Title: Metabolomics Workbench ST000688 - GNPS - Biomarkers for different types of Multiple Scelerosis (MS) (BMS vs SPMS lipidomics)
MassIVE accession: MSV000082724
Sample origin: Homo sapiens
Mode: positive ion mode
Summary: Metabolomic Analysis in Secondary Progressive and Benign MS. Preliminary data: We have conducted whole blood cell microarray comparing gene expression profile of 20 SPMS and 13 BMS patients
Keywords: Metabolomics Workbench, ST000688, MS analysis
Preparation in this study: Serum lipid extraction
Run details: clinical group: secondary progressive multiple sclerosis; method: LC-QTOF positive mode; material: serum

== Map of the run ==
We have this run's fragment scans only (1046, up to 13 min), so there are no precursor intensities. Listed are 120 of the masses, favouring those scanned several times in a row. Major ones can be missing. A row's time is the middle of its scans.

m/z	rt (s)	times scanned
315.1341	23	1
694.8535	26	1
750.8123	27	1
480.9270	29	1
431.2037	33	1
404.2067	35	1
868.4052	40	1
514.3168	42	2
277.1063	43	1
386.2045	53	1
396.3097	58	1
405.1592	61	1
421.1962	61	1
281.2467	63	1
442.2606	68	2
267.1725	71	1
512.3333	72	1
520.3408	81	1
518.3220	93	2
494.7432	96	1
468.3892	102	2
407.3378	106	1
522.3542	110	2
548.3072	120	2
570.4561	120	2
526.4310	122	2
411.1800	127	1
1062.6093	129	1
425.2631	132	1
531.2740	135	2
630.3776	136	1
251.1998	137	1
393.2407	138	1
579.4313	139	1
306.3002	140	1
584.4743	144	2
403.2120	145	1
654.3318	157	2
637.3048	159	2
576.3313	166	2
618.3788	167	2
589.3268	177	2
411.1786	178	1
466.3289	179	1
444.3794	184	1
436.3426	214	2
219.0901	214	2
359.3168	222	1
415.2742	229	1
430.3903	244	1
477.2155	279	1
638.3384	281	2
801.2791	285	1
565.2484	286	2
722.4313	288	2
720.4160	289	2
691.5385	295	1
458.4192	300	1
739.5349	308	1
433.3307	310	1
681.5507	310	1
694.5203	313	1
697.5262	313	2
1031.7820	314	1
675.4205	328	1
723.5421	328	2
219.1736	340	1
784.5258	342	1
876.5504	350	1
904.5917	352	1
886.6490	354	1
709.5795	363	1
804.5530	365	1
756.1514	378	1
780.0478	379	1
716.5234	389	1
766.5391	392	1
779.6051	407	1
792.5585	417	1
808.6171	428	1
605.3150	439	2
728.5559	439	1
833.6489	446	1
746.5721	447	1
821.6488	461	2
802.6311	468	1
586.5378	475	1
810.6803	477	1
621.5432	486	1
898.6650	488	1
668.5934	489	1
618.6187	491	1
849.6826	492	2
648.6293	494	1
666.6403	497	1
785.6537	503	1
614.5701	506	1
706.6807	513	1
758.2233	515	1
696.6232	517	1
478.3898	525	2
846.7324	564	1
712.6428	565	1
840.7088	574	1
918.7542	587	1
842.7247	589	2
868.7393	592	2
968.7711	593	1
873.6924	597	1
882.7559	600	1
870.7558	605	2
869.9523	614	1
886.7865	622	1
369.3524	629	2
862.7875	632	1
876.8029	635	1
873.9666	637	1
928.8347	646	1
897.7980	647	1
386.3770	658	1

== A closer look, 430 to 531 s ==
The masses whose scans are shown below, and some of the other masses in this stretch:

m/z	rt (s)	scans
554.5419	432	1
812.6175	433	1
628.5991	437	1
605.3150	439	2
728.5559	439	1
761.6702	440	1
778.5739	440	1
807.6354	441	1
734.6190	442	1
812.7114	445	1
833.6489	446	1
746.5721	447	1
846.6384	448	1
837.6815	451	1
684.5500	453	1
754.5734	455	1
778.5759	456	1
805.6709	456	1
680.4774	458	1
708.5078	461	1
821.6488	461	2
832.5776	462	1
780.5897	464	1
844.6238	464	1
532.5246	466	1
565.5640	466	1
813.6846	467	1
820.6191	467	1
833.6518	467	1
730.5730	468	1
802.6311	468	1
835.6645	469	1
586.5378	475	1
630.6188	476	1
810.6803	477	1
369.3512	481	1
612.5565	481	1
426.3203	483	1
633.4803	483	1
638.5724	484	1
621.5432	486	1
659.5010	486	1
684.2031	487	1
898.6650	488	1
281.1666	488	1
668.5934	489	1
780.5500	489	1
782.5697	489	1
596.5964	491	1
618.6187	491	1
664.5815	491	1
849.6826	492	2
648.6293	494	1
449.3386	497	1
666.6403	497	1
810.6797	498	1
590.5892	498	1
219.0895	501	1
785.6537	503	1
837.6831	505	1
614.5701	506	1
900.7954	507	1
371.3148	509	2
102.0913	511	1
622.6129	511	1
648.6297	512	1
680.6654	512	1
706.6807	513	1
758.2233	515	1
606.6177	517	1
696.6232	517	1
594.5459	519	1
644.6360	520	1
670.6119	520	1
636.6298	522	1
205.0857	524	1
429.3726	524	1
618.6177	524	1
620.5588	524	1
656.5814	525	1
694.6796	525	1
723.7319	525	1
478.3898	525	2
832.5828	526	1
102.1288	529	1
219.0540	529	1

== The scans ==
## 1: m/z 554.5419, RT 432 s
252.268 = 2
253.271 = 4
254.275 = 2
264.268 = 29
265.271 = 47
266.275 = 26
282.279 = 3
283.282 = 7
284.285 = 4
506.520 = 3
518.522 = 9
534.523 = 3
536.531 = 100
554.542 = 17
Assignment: Composition C35H70NO3+; not identified further. The selected precursor is its M+2 isotope peak.

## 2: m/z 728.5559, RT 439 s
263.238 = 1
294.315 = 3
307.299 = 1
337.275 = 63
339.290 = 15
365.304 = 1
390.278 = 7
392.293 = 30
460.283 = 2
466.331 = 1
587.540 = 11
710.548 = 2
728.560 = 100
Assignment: Tentatively the lipid PE O-36:3 (C41H78NO7P, [M+H]+).
Assigned peaks:
- 294.315 = C20H40N+
- 337.275 = C21H37O3+
- 339.290 = C21H39O3+
- 587.540 = C39H71O3+
- 728.560 = C41H79NO7P+ precursor

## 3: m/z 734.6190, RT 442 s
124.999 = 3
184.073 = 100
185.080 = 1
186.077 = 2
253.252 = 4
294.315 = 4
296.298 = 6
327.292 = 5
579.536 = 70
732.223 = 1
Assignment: Candidate ion formulas, none certain: C45H85NO4P+, score 0.11. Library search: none.

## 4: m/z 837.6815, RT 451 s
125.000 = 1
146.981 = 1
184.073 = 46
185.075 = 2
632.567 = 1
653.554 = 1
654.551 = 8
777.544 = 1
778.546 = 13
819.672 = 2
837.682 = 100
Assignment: Probably SM 44:4;O2, C49H93N2O6P, as [M+H]+.
Assigned peaks:
- 184.073 = C5H15NO4P+
- 837.682 = C49H94N2O6P+ precursor

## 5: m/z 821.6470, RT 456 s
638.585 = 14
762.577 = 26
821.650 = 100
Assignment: Ion C46H91N2NaO6P+, likely [M+Na]+ of C46H91N2O6P; structure open. Likely class: Sphingolipids.
Assigned peaks:
- 762.577 = C43H82NNaO6P+ (C3H9N lost)
- 821.650 = C46H91N2NaO6P+ precursor

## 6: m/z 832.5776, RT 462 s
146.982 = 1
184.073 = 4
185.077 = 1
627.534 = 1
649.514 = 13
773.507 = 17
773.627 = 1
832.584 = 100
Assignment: Ion C46H84NNaO8P+, likely [M+Na]+ of C46H84NO8P; structure open. Likely class: Glycerophospholipids.
Assigned peaks:
- 146.982 = C2H5NaO4P+
- 773.507 = C43H75NaO8P+ (C3H9N lost)
- 832.584 = C46H84NNaO8P+ precursor

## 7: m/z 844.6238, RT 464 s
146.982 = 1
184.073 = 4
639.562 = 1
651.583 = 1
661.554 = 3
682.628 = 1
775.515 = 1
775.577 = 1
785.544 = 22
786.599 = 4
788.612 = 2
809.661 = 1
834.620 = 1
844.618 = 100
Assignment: Ion C48H88NNaO7P+, likely [M+Na]+ of C48H88NO7P; structure open. Likely class: Glycerophospholipids. A better scan would help confirm this.
Assigned peaks:
- 785.544 = C45H79NaO7P+ (C3H9N lost)
- 844.618 = C48H88NNaO7P+ precursor

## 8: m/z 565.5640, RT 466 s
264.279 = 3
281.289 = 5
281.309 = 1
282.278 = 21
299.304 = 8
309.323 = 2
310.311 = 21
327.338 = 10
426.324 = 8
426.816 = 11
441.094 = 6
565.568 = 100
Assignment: [M+H]+ of C36H72N2O2; probably N-[2-(hexadecanoylamino)ethyl]octadecanamide, CCCCCCCCCCCCCCCCCC(=O)NCCNC(=O)CCCCCCCCCCCCCCC or a near isomer. Likely class: Fatty Acyls.
Assigned peaks:
- 282.278 = C18H36NO+
- 299.304 = C18H39N2O+
- 310.311 = C20H40NO+
- 327.338 = C20H43N2O+
- 565.568 = C36H73N2O2+ precursor

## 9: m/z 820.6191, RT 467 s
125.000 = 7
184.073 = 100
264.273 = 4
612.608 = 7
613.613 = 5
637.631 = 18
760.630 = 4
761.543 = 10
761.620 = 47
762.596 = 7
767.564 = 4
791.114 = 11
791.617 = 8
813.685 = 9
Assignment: Ion C48H87NO7P+, likely [M+H]+ of C48H86NO7P; structure open. Likely class: Glycerophospholipids.
Assigned peaks:
- 125.000 = C2H6O4P+
- 184.073 = C5H15NO4P+
- 612.608 = C42H78NO+
- 613.613 = C39H81O4+
- 637.631 = C45H81O+
- 761.543 = C45H78O7P+ (C3H9N lost)
- 761.620 = C47H86O5P+ (CHNO2 lost)

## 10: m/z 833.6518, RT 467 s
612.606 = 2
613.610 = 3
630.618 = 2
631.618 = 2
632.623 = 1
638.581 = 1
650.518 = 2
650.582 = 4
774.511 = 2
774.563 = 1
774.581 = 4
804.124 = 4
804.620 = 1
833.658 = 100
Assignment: Precursor loses C3H9N to 774.581. No formula scored well. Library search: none.

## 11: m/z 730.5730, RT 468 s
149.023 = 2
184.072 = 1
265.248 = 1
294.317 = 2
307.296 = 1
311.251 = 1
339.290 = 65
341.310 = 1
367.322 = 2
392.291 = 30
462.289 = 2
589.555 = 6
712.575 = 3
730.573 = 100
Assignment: Tentatively the lipid PE O-36:2 (C41H80NO7P, [M+H]+).
Assigned peaks:
- 339.290 = C21H39O3+
- 392.291 = C20H43NO4P+
- 589.555 = C39H73O3+
- 730.573 = C41H81NO7P+ precursor

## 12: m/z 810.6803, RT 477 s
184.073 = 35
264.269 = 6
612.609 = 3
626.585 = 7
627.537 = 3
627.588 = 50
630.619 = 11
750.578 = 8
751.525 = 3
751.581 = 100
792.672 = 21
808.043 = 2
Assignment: Precursor loses H2O to 792.672, C6H12O6 to 630.619. No formula scored well. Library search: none.

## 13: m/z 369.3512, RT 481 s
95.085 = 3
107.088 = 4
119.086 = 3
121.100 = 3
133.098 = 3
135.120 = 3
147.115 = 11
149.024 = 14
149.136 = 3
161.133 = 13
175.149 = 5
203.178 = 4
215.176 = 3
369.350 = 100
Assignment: Composition C27H45+; not identified further. Likely class: Steroids and steroid derivatives.
Assigned peaks:
- 95.085 = C7H11+
- 119.086 = C9H11+
- 121.100 = C9H13+
- 147.115 = C11H15+
- 161.133 = C12H17+
- 175.149 = C13H19+
- 203.178 = C15H23+
- 369.350 = C27H45+ precursor

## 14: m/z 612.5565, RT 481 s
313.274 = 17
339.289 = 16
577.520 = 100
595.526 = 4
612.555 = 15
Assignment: Ion formula probably C37H74NO5+.
Assigned peaks:
- 313.274 = C19H37O3+
- 339.289 = C21H39O3+
- 577.520 = C37H69O4+ (H2O + NH3 lost)
- 595.526 = C37H71O5+ (NH3 lost)
- 612.555 = C37H74NO5+ precursor

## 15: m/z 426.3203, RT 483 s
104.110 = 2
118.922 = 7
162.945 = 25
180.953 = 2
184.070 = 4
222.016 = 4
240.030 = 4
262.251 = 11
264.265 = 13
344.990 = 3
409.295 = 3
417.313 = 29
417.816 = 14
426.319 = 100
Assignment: Precursor loses C6H10O5 to 264.265. No formula scored well. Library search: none.

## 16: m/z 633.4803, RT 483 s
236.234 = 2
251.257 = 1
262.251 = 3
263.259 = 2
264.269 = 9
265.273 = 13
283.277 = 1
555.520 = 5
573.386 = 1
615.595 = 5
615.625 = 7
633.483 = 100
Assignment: Ion formula probably C37H70KO5+. This ion alone may not settle the call.

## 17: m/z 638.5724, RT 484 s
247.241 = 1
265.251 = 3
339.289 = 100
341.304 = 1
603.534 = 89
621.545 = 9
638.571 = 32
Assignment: Fragments are those of a diacylglycerol. Mass fits DG 18:1_18:1, C39H72O5, as [M+NH4]+.
Assigned peaks:
- 339.289 = C21H39O3+
- 603.534 = C39H71O4+ (H2O + NH3 lost)
- 621.545 = C39H73O5+ (NH3 lost)
- 638.571 = C39H76NO5+ precursor

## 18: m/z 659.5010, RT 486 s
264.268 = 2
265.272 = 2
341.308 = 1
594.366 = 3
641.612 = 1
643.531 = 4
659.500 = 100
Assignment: Comes out with scan 17, and together they fit one molecule, C39H72O5, as [M+NH4]+ there and [M+K]+ here. The ion is then C39H72KO5+.

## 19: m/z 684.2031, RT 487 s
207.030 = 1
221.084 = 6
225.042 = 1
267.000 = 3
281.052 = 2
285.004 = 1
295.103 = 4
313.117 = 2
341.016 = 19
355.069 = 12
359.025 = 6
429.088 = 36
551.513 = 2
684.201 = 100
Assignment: Reads as siloxane background ion.

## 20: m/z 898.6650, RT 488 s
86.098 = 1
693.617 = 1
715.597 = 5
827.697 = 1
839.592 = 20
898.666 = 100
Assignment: Ion C52H94NNaO7P+, likely [M+Na]+ of C52H94NO7P; structure open. Likely class: Glycerophospholipids. A better scan would help confirm this.
Assigned peaks:
- 839.592 = C49H85NaO7P+ (C3H9N lost)
- 898.666 = C52H94NNaO7P+ precursor

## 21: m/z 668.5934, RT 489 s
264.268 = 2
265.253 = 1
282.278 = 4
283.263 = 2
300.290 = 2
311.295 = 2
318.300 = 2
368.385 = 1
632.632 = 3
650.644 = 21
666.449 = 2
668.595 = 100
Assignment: Composition C42H79NNaO3+; not identified further. This ion alone may not settle the call.

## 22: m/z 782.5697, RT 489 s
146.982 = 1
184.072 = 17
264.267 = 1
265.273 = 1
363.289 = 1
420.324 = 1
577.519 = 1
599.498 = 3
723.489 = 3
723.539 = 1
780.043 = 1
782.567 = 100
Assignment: Ion formula probably C42H82NNaO8P+.
Assigned peaks:
- 146.982 = C2H5NaO4P+
- 723.489 = C39H73NaO8P+ (C3H9N lost)
- 782.567 = C42H82NNaO8P+ precursor

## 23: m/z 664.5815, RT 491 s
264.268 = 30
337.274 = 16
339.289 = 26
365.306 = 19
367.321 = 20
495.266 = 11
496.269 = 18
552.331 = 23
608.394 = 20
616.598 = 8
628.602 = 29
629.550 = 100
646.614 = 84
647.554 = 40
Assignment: Ion formula probably C41H78NO5+. A better scan would help confirm this.

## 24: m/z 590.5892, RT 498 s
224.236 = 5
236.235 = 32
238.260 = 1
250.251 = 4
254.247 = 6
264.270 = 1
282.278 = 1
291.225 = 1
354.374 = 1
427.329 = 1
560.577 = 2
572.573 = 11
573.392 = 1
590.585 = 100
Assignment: Tentatively the lipid Cer 39:1;O2 (C39H77NO3, [M+H-H2O]+).
Assigned peaks:
- 224.236 = C15H30N+
- 236.235 = C16H30N+
- 250.251 = C17H32N+
- 254.247 = C16H32NO+
- 264.270 = C18H34N+
- 560.577 = C38H74NO+ (CH2O lost)
- 572.573 = C39H74NO+ (H2O lost)
- 590.585 = C39H76NO2+ precursor

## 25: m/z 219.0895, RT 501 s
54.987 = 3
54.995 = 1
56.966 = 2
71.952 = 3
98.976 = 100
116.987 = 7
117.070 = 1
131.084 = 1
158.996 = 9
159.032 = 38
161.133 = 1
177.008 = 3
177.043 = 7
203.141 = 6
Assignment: Reads as metal adduct ion.

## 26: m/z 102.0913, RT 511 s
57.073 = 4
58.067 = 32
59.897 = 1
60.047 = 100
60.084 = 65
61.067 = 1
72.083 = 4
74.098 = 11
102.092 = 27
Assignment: Ion formula probably C5H12NO+.

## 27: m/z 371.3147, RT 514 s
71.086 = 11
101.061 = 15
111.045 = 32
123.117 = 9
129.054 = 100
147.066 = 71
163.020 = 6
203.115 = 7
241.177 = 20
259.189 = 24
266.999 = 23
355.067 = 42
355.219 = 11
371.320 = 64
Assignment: Tentatively Di(2-ethylhexyl) adipate, CCCCC(CC)COC(=O)CCCCC(=O)OCC(CC)CCCC (C22H42O4, [M+H]+). Likely class: Fatty Acyls. A better scan would help confirm this.
Assigned peaks:
- 71.086 = C5H11+
- 111.045 = C6H7O2+
- 123.117 = C9H15+
- 129.054 = C6H9O3+
- 147.066 = C6H11O4+
- 259.189 = C14H27O4+
- 371.320 = C22H43O4+ precursor
Ranked candidates for C22H42O4 [M+H]+:
- Di(2-ethylhexyl) adipate, CCCCC(CC)COC(=O)CCCCC(=O)OCC(CC)CCCC (53%)
- Dioctyl adipate, CCCCCCCCOC(=O)CCCCC(=O)OCCCCCCCC (11%)
- bis(6-methylheptyl) hexanedioate, CC(C)CCCCCOC(=O)CCCCC(=O)OCCCCCC(C)C (4%)
- none of these (32%)

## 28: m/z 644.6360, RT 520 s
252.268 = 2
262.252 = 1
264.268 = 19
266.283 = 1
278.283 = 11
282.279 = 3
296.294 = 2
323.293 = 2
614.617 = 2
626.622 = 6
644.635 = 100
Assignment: ceramide; Cer 43:2;O2; C43H83NO3; [M+H-H2O]+.
Assigned peaks:
- 252.268 = C17H34N+
- 262.252 = C18H32N+
- 264.268 = C18H34N+
- 266.283 = C18H36N+
- 278.283 = C19H36N+
- 282.279 = C18H36NO+
- 296.294 = C19H38NO+
- 323.293 = C21H39O2+
- 626.622 = C43H80NO+ (H2O lost)
- 644.635 = C43H82NO2+ precursor

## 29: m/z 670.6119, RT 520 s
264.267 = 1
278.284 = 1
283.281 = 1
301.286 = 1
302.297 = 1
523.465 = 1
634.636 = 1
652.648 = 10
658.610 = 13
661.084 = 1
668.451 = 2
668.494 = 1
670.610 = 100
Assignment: Composition C42H81NNaO3+; not identified further. This ion alone may not settle the call.

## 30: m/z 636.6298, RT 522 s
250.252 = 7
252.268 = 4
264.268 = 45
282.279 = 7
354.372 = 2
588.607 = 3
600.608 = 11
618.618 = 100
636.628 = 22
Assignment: ceramide; Cer 18:1;O2/23:0; C41H81NO3; [M+H]+.
Assigned peaks:
- 250.252 = C17H32N+
- 252.268 = C17H34N+
- 264.268 = C18H34N+
- 282.279 = C18H36NO+
- 600.608 = C41H78NO+ (2 H2O lost)
- 618.618 = C41H80NO2+ (H2O lost)
- 636.628 = C41H82NO3+ precursor

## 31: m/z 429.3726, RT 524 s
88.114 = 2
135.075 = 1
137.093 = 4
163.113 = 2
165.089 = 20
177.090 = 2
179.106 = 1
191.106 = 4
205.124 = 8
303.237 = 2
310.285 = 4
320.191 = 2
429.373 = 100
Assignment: Composition C29H49O2+; not identified further. A better scan would help confirm this.

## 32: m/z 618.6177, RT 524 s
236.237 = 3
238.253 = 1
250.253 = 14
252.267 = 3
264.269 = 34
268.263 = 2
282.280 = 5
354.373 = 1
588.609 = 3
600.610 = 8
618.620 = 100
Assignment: Elutes with scan 30, and the two masses fit one molecule, C41H81NO3, as [M+H]+ there and [M+H-H2O]+ here. That would make the ion C41H80NO2+.
Assigned peaks:
- 236.237 = C16H30N+
- 250.253 = C17H32N+
- 252.267 = C17H34N+
- 264.269 = C18H34N+
- 268.263 = C17H34NO+
- 282.280 = C18H36NO+
- 588.609 = C40H78NO+ (CH2O lost)
- 600.610 = C41H78NO+ (H2O lost)
- 618.620 = C41H80NO2+ precursor

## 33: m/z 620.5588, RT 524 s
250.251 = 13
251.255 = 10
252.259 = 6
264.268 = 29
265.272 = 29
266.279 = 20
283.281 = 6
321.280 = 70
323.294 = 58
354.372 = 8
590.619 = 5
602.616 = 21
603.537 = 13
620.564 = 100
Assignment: Ion formula probably C39H74NO4+.
Assigned peaks:
- 250.251 = C17H32N+
- 264.268 = C18H34N+
- 321.280 = C21H37O2+
- 323.294 = C21H39O2+
- 354.372 = C23H48NO+
- 603.537 = C39H71O4+ (NH3 lost)
- 620.564 = C39H74NO4+ precursor

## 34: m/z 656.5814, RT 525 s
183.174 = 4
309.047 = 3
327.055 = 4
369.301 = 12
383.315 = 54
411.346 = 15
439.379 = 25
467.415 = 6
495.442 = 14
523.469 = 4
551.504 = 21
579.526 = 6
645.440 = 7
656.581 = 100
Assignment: [M+NH4]+ of TG 36:0, C39H74O6 (rule-based lipid annotation). Only the total of carbons and double bonds is known.
Assigned peaks:
- 183.174 = C12H23O+
- 369.301 = C22H41O4+
- 383.315 = C23H43O4+
- 411.346 = C25H47O4+
- 439.379 = C27H51O4+
- 495.442 = C31H59O4+
- 523.469 = C33H63O4+
- 551.504 = C35H67O4+
- 656.581 = C39H78NO6+ precursor

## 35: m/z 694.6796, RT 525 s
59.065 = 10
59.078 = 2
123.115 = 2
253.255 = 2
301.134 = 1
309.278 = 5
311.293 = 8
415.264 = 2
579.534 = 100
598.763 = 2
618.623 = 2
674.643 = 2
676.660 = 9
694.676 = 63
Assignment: Reads as inorganic or metal-containing ion.

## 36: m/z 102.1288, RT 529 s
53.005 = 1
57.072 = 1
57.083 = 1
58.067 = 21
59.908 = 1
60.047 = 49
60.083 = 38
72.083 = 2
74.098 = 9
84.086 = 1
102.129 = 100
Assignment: Ion formula probably C6H16N+.

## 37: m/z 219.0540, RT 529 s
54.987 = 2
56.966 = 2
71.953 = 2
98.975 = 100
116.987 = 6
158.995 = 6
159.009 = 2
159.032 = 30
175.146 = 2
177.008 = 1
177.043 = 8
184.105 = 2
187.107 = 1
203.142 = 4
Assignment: Reads as metal adduct ion.

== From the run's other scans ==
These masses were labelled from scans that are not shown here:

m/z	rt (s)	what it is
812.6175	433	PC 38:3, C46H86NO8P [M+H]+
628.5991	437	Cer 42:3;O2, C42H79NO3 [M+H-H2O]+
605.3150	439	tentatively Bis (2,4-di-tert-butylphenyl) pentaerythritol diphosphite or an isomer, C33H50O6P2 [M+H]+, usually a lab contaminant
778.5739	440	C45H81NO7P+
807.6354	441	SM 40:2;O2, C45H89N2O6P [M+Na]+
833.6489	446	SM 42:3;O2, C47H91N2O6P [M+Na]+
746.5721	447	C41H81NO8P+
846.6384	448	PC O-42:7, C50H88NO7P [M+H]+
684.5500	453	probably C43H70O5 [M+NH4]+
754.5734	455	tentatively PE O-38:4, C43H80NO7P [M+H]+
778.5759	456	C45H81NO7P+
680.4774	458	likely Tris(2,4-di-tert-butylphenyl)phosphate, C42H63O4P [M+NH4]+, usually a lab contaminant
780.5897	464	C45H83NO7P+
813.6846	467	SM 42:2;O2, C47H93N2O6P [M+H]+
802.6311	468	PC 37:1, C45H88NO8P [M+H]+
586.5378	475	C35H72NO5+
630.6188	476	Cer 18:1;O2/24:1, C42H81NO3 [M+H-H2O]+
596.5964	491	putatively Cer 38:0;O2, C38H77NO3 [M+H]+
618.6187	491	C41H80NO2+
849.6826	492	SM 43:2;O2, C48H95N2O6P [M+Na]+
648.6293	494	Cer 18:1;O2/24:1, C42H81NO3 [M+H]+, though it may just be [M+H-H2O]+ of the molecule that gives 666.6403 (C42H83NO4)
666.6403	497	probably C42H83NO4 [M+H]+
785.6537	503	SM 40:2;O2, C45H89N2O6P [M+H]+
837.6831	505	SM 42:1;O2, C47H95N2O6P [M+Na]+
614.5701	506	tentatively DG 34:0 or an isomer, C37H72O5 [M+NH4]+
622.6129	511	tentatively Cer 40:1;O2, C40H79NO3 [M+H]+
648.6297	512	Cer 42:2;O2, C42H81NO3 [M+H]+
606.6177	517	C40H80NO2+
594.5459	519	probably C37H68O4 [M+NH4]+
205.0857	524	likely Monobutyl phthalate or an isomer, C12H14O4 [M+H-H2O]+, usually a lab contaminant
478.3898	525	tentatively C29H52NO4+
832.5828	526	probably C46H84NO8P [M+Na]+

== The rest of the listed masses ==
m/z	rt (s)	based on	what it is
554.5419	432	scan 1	perhaps an isotope peak of C35H70NO3+
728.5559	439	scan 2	tentatively PE O-36:3, C41H78NO7P [M+H]+
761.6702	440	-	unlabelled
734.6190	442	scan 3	unlabelled
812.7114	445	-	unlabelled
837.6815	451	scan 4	likely SM 44:4;O2, C49H93N2O6P [M+H]+
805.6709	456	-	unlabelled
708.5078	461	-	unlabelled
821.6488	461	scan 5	probably C46H91N2O6P [M+Na]+
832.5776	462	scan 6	probably C46H84NO8P [M+Na]+
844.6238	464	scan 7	probably C48H88NO7P [M+Na]+
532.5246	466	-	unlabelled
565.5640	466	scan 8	likely N-[2-(hexadecanoylamino)ethyl]octadecanamide or an isomer, C36H72N2O2 [M+H]+, usually a lab contaminant
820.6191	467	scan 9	probably C48H86NO7P [M+H]+
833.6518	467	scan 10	unlabelled
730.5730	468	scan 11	tentatively PE O-36:2, C41H80NO7P [M+H]+
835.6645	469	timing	probably [M+Na]+ of the molecule that gives 813.6846 (SM 42:2;O2)
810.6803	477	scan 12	unlabelled
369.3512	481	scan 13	C27H45+
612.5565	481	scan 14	tentatively C37H74NO5+
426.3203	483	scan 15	unlabelled
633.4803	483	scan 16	tentatively C37H70KO5+
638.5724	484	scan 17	DG 18:1_18:1, C39H72O5 [M+NH4]+
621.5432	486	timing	probably [M+H]+ of the molecule that gives 638.5724 (DG 18:1_18:1)
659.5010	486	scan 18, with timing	probably [M+K]+ of the molecule that gives 638.5724 (DG 18:1_18:1)
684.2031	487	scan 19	probably a siloxane background ion
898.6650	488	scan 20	probably C52H94NO7P [M+Na]+
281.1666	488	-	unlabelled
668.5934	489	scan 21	probably C42H79NNaO3+
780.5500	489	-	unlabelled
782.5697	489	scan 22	tentatively C42H82NNaO8P+
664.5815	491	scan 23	tentatively C41H78NO5+
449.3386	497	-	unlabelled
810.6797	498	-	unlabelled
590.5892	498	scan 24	tentatively Cer 39:1;O2, C39H77NO3 [M+H-H2O]+
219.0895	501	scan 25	probably a metal adduct ion
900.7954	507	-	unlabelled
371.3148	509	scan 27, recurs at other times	tentatively Di(2-ethylhexyl) adipate, C22H42O4 [M+H]+, usually a lab contaminant (perhaps background, or a peak's tail)
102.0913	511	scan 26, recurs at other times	tentatively C5H12NO+ (perhaps background, or a peak's tail)
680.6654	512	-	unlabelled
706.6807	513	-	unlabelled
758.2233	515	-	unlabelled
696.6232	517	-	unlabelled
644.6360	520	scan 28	Cer 43:2;O2, C43H83NO3 [M+H-H2O]+
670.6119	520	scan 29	probably C42H81NNaO3+
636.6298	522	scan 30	Cer 18:1;O2/23:0, C41H81NO3 [M+H]+
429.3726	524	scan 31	probably C29H49O2+
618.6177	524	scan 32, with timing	probably [M+H-H2O]+ of the molecule that gives 636.6298 (Cer 18:1;O2/23:0)
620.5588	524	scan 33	tentatively C39H74NO4+
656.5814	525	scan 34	TG 36:0, C39H74O6 [M+NH4]+
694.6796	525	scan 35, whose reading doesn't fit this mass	unlabelled
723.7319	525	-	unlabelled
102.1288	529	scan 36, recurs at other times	tentatively C6H16N+ (perhaps background, or a peak's tail)
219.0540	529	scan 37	probably a metal adduct ion

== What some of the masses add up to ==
- At 467 s, 2 masses probably come from one molecule, SM 42:2;O2 (C47H93N2O6P): 813.6846 [M+H]+ and 835.6645 [M+Na]+.
- At 484 s, 3 masses probably come from one molecule, DG 18:1_18:1 (C39H72O5): 638.5724 [M+NH4]+, 621.5432 [M+H]+ and 659.5010 [M+K]+.
- At 522 s, 2 masses probably come from one molecule, Cer 18:1;O2/23:0 (C41H81NO3): 636.6298 [M+H]+ and 618.6177 [M+H-H2O]+.